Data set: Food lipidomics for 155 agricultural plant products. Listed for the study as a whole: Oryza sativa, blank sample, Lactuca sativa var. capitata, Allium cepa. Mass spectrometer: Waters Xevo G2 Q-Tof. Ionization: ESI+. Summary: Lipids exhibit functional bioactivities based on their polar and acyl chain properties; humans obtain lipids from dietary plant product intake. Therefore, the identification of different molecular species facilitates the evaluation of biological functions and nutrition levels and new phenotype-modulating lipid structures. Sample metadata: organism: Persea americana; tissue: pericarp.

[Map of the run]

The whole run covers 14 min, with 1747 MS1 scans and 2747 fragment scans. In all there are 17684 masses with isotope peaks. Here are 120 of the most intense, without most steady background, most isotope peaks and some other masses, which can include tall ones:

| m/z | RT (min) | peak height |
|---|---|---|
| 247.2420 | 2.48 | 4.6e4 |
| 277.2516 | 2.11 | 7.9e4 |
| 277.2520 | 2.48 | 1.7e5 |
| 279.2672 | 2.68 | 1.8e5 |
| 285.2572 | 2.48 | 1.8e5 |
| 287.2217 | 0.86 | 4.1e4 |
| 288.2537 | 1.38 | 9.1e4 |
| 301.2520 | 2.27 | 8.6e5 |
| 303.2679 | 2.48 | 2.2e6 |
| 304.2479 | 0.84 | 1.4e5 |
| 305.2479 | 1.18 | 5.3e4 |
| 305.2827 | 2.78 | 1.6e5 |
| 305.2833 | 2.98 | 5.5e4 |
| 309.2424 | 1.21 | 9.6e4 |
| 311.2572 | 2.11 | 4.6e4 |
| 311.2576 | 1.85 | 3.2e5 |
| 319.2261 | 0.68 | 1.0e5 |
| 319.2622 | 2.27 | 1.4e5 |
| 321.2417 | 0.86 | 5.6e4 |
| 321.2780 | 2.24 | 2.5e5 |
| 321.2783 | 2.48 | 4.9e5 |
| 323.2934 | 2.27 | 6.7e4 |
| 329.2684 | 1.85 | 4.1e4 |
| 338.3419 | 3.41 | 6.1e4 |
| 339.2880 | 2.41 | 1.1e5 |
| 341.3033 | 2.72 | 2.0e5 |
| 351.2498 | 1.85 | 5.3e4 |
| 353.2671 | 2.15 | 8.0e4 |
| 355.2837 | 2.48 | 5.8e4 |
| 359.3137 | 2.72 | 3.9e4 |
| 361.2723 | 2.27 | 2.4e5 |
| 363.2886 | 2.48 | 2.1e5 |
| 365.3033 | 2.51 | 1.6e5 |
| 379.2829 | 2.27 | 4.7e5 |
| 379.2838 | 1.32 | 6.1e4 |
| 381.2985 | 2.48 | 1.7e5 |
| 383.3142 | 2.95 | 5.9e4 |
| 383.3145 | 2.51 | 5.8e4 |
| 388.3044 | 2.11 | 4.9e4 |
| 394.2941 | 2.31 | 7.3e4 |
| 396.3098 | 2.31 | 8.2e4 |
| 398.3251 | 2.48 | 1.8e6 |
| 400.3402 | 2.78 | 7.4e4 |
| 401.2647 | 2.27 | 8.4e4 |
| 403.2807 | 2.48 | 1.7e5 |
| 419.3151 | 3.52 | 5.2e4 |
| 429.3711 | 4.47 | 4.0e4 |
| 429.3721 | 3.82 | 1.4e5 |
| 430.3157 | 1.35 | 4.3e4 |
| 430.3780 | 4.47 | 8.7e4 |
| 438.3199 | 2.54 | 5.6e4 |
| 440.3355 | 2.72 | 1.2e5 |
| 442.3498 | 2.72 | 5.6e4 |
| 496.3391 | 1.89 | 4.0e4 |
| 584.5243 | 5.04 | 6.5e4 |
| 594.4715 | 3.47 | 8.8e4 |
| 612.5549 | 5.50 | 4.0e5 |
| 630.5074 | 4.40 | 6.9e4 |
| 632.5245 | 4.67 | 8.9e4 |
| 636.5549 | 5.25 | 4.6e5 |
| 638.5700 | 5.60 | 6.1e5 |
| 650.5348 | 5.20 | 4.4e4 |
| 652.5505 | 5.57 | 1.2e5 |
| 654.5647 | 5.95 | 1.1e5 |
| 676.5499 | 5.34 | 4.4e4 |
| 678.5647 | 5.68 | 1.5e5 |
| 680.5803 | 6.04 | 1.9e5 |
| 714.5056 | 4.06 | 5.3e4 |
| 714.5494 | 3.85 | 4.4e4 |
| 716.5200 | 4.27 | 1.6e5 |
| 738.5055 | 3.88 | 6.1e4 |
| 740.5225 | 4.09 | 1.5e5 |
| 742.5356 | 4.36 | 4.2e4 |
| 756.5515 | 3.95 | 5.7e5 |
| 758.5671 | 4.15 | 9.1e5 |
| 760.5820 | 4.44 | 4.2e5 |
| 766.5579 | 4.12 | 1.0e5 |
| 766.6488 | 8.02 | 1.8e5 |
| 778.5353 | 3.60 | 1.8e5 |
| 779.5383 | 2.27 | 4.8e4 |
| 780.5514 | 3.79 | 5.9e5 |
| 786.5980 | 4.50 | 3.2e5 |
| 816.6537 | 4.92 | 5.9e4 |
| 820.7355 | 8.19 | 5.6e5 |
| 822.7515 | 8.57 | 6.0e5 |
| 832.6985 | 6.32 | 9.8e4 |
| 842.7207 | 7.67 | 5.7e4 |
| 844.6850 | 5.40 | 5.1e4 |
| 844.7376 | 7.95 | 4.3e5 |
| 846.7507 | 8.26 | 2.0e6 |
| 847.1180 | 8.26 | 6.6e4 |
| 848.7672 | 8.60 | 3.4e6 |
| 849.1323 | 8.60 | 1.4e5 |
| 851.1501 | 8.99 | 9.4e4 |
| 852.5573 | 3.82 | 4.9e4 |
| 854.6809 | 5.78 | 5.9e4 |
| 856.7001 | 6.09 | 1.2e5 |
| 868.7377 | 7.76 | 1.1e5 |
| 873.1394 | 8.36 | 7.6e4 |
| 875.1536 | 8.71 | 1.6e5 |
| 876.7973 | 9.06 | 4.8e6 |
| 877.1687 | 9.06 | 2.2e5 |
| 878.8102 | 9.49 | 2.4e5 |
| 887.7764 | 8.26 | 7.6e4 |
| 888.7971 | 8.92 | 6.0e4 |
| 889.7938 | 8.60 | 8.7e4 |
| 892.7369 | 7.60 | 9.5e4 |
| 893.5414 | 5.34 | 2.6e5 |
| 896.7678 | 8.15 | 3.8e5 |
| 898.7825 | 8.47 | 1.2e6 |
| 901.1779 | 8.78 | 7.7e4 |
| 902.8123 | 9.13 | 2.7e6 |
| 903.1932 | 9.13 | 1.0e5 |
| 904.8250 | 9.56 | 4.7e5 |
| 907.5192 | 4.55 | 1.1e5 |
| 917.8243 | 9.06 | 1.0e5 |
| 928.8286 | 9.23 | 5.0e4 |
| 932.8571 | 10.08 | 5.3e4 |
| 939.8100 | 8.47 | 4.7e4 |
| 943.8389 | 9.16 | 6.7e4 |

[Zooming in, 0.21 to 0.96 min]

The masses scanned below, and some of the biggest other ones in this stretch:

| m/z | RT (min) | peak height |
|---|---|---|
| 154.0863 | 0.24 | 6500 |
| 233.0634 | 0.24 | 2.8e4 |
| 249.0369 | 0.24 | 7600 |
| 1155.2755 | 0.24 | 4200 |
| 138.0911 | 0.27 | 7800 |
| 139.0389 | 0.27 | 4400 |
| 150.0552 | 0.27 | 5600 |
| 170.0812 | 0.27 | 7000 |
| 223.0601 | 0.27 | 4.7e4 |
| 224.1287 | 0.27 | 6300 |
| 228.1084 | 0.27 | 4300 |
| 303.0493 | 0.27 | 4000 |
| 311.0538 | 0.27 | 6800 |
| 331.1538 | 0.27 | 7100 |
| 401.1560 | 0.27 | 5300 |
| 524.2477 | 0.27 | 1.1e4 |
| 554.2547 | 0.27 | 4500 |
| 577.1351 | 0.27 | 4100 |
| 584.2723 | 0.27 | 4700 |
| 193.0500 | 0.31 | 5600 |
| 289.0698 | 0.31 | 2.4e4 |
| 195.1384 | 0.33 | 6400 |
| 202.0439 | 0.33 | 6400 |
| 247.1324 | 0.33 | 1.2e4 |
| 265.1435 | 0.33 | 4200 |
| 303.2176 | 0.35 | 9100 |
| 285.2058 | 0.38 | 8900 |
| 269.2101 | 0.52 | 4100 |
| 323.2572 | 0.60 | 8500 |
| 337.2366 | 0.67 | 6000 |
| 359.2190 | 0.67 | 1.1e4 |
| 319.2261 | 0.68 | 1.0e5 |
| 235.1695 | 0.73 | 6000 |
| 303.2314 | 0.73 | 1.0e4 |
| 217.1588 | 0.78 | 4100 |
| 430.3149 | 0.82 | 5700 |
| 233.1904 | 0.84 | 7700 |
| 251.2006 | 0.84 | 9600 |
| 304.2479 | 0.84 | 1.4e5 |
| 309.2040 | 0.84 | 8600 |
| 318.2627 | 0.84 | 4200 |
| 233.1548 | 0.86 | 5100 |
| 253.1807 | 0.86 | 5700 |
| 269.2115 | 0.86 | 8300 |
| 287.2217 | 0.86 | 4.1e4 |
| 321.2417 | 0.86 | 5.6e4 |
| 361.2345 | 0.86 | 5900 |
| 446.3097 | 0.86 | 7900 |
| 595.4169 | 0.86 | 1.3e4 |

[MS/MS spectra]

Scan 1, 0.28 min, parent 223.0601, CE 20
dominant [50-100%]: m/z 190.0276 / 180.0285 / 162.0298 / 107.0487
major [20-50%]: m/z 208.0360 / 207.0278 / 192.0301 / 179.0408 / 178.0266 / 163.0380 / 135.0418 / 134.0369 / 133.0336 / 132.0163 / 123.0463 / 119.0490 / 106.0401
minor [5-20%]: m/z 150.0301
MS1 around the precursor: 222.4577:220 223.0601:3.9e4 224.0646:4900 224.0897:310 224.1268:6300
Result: Composition C11H11O5+; not identified further.

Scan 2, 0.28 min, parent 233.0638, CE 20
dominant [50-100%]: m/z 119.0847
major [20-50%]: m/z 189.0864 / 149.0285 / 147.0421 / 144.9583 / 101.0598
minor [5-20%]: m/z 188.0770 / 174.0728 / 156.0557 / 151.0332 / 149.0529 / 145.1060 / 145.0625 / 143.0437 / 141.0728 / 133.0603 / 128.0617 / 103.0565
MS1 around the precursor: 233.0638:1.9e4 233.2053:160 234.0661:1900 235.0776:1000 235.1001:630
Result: Fragments with one fitting formula: 119.0847 C9H11+.

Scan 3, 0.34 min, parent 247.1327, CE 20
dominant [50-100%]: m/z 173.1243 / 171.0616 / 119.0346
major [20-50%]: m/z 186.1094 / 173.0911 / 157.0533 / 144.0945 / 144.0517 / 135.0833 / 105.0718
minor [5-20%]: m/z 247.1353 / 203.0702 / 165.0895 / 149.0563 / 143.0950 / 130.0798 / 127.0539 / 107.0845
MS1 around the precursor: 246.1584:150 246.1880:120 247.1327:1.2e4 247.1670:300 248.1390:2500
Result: Ion formula probably C15H19O3+. This scan alone may not settle the call. Some main peaks are unassigned, so the spectrum may be mixed.

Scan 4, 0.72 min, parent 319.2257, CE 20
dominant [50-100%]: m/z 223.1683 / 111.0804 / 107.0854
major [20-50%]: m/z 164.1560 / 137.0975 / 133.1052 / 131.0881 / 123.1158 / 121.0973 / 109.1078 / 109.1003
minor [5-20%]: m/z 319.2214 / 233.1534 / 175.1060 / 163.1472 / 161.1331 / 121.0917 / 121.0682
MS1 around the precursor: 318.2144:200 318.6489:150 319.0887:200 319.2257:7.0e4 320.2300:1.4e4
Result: Composition C20H31O3+; not identified further. Confidence 0.98.
Peak assignments:
  107.0854 C8H11+
  109.1003 C8H13+
  111.0804 C7H11O+
  123.1158 C9H15+
  161.1331 C12H17+
  163.1472 C12H19+
  223.1683 C14H23O2+
  233.1534 C15H21O2+

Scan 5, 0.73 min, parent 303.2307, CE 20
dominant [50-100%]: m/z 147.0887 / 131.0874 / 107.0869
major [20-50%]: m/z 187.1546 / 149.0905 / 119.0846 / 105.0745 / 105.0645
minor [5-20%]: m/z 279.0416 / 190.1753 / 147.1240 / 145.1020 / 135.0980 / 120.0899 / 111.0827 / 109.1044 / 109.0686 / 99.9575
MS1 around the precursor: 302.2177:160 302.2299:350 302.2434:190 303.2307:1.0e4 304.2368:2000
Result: Ion formula probably C20H31O2+. Some main peaks are unassigned, so the spectrum may be mixed.

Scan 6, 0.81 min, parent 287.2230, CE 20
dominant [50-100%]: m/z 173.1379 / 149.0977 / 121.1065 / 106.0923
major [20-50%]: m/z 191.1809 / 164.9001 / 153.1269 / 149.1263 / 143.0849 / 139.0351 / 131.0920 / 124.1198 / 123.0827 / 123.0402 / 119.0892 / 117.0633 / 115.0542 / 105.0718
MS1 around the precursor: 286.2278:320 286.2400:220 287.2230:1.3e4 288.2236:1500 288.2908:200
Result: No confident match or formula.

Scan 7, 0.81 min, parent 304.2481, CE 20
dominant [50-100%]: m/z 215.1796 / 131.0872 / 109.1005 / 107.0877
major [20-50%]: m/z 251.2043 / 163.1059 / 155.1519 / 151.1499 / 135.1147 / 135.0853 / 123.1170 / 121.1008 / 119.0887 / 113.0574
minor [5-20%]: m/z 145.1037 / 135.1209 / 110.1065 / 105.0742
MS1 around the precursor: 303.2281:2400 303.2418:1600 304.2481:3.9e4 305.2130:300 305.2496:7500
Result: Ion formula probably C16H34NO4+. Some main peaks are unassigned, so the spectrum may be mixed.

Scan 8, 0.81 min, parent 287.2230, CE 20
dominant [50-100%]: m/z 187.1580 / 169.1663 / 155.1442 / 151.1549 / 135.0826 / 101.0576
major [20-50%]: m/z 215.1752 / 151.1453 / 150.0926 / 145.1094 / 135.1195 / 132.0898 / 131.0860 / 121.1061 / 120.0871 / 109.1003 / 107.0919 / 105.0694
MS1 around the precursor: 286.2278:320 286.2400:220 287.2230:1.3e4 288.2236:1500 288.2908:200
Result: Not annotated.

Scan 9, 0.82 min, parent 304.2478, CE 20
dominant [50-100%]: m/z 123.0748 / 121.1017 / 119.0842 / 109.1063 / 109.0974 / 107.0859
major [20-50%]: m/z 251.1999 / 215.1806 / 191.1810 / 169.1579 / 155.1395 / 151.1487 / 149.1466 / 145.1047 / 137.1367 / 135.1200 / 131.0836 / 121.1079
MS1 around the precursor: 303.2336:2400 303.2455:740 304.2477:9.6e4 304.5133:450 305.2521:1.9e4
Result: Ion formula probably C16H34NO4+. Another ion of the same compound would help confirm this. Some main peaks are unassigned, so the spectrum may be mixed.

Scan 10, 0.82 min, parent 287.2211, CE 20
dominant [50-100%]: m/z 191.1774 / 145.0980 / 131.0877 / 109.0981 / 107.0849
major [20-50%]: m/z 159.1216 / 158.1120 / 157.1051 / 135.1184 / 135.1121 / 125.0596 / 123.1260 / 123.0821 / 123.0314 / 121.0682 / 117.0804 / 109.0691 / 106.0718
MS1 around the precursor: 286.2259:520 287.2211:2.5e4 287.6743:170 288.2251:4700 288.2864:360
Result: Ion formula probably C16H31O4+. Some main peaks are unassigned, so the spectrum may be mixed.

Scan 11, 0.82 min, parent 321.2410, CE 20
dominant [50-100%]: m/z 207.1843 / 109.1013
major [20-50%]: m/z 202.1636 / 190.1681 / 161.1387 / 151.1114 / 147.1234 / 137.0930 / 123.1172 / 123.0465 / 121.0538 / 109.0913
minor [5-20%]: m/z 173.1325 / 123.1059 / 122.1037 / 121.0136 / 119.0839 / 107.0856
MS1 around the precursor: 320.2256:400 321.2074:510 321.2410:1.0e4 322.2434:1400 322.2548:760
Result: Ion formula probably C20H33O3+. Some main peaks are unassigned, so the spectrum may be mixed.

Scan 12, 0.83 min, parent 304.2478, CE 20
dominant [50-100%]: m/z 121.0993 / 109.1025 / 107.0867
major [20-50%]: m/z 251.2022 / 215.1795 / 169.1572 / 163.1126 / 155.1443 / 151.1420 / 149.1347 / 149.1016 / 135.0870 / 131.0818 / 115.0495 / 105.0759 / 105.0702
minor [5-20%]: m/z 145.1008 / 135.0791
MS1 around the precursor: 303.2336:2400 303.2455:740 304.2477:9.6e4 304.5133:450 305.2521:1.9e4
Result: Ion formula probably C16H34NO4+. Another ion of the same compound would help confirm this.

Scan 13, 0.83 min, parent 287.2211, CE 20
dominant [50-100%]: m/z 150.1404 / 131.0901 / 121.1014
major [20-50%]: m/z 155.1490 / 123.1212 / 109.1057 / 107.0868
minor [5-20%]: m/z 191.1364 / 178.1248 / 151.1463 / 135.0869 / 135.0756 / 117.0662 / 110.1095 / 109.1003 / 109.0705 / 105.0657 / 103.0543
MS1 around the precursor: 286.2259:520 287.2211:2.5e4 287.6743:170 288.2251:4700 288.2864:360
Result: Ion formula probably C16H31O4+. Some main peaks are unassigned, so the spectrum may be mixed.

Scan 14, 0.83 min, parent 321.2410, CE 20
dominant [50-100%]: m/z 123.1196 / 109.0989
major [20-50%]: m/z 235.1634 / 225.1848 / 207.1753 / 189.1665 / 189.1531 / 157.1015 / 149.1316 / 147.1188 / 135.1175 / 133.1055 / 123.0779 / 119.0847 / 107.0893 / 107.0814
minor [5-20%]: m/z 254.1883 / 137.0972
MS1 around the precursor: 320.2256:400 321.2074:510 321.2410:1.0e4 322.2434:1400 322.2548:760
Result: Ion formula probably C20H33O3+. Some main peaks are unassigned, so the spectrum may be mixed.

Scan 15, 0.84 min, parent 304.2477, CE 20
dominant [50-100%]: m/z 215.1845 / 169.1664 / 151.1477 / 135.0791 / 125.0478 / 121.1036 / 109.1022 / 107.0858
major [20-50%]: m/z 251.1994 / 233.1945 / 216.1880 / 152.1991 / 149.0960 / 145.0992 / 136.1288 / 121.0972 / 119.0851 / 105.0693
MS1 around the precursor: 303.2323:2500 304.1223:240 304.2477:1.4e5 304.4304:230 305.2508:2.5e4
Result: Ion formula probably C16H34NO4+. Another ion of the same compound would help confirm this.

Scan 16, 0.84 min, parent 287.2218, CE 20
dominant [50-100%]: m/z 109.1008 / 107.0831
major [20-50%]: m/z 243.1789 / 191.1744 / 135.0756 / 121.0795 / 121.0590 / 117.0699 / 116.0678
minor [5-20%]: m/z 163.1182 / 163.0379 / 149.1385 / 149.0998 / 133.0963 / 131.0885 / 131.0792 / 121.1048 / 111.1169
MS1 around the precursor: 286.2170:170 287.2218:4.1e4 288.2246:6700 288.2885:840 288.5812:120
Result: Ion formula probably C16H31O4+. This scan alone may not settle the call. Some main peaks are unassigned, so the spectrum may be mixed.

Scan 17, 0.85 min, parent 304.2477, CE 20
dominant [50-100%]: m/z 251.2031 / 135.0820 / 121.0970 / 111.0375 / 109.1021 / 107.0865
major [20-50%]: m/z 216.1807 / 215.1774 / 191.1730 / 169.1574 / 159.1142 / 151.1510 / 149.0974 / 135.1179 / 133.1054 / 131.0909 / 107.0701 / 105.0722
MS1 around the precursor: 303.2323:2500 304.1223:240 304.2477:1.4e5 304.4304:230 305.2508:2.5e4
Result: Ion formula probably C16H34NO4+. Another ion of the same compound would help confirm this. Some main peaks are unassigned, so the spectrum may be mixed.

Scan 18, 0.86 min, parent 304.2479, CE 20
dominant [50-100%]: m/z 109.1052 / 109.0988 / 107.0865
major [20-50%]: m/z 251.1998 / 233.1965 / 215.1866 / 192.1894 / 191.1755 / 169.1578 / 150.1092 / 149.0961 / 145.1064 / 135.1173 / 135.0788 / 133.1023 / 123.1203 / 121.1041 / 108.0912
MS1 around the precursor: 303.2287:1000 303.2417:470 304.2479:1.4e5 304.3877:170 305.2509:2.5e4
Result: Ion formula probably C16H34NO4+. Another ion of the same compound would help confirm this.

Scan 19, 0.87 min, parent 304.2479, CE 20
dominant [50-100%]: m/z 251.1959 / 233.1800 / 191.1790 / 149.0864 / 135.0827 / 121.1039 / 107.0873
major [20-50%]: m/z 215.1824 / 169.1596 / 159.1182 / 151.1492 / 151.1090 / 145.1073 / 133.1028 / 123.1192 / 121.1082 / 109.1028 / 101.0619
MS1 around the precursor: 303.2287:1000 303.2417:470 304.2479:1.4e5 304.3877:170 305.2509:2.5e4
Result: Ion formula probably C16H34NO4+. Another ion of the same compound would help confirm this. Some main peaks are unassigned, so the spectrum may be mixed.

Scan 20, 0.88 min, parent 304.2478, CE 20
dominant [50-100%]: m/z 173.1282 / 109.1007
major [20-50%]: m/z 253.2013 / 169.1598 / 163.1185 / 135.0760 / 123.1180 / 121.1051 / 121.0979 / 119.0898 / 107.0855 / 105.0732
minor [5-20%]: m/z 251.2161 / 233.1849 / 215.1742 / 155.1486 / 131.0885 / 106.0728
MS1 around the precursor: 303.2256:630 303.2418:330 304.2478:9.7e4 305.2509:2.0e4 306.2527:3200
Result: Ion formula probably C16H34NO4+. Another ion of the same compound would help confirm this. Some main peaks are unassigned, so the spectrum may be mixed.

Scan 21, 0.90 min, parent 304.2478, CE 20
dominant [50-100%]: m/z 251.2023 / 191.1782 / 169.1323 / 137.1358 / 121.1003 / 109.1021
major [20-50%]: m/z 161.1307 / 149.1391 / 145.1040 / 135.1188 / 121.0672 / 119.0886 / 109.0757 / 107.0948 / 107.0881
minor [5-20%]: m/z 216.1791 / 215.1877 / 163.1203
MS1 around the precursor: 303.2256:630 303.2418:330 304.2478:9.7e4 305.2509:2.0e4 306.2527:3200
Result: Ion formula probably C16H34NO4+. Another ion of the same compound would help confirm this. Some main peaks are unassigned, so the spectrum may be mixed.

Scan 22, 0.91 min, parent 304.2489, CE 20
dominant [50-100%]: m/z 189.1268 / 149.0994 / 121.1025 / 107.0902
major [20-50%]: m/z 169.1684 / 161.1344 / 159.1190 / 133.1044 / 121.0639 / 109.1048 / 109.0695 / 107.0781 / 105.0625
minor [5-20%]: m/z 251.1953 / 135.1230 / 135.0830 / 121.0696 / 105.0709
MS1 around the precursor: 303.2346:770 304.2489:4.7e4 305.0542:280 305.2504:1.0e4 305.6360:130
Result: Unknown.

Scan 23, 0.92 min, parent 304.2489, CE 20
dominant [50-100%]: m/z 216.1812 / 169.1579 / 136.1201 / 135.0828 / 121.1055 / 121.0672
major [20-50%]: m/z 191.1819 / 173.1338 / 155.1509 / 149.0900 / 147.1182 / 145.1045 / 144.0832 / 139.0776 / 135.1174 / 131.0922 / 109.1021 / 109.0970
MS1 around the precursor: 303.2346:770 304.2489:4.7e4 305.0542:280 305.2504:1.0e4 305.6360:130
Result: Ion formula probably C16H34NO4+. Another ion of the same compound would help confirm this. Some main peaks are unassigned, so the spectrum may be mixed.

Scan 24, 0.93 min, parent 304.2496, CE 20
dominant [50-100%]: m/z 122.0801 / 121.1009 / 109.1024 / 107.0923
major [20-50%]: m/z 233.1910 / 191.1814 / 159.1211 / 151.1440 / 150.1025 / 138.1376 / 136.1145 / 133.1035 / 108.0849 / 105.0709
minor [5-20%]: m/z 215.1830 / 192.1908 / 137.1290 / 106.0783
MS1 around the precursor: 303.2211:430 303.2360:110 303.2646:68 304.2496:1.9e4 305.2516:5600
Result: Unassigned.

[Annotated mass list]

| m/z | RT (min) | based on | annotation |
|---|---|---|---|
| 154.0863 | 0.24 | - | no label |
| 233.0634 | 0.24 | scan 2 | no label |
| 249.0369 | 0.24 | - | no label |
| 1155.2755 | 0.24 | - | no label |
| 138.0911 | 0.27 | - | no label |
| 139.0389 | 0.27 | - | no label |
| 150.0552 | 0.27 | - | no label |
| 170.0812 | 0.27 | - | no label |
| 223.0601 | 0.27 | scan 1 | probably C11H11O5+ |
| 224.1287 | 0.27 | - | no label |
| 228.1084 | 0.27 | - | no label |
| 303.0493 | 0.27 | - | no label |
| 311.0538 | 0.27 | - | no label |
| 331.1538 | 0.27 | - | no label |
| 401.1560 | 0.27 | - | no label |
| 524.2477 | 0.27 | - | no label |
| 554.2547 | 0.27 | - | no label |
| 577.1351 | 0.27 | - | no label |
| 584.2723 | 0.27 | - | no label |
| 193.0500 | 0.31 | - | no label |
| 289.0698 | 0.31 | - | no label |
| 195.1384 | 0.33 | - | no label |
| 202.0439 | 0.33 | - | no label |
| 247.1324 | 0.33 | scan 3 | tentatively C15H19O3+ (the spectrum may be mixed) |
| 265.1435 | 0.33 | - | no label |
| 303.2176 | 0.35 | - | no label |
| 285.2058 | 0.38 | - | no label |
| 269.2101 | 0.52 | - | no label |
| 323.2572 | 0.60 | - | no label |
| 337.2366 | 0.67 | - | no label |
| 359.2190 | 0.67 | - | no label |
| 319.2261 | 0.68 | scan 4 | C20H31O3+ |
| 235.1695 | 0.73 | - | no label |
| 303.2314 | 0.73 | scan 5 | tentatively C20H31O2+ (the spectrum may be mixed) |
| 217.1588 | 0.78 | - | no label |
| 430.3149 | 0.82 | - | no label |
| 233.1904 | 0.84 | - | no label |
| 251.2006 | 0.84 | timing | probably [M+H-2H2O]+ of the molecule that gives 304.2479 (tentatively C16H30O4) |
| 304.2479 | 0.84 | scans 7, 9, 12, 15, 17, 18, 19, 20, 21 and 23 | tentatively C16H34NO4+ (the spectrum may be mixed), which with 309.2040, 251.2006 and 595.4169 fits [M+NH4]+ of C16H30O4 |
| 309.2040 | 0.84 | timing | probably [M+Na]+ of the molecule that gives 304.2479 (tentatively C16H30O4) |
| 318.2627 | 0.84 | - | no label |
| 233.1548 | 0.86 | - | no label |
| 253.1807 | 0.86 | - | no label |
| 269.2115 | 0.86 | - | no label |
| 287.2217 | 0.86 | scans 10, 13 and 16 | tentatively C16H31O4+ (the spectrum may be mixed) |
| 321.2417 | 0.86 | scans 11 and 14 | tentatively C20H33O3+ (the spectrum may be mixed) |
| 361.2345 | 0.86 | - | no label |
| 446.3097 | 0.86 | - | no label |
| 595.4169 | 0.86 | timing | probably [2M+Na]+ of the molecule that gives 304.2479 (tentatively C16H30O4) |

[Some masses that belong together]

- At 0.84 min, 4 masses probably come from one molecule, C16H30O4: 304.2479 [M+NH4]+, 309.2040 [M+Na]+, 251.2006 [M+H-2H2O]+ and 595.4169 [2M+Na]+.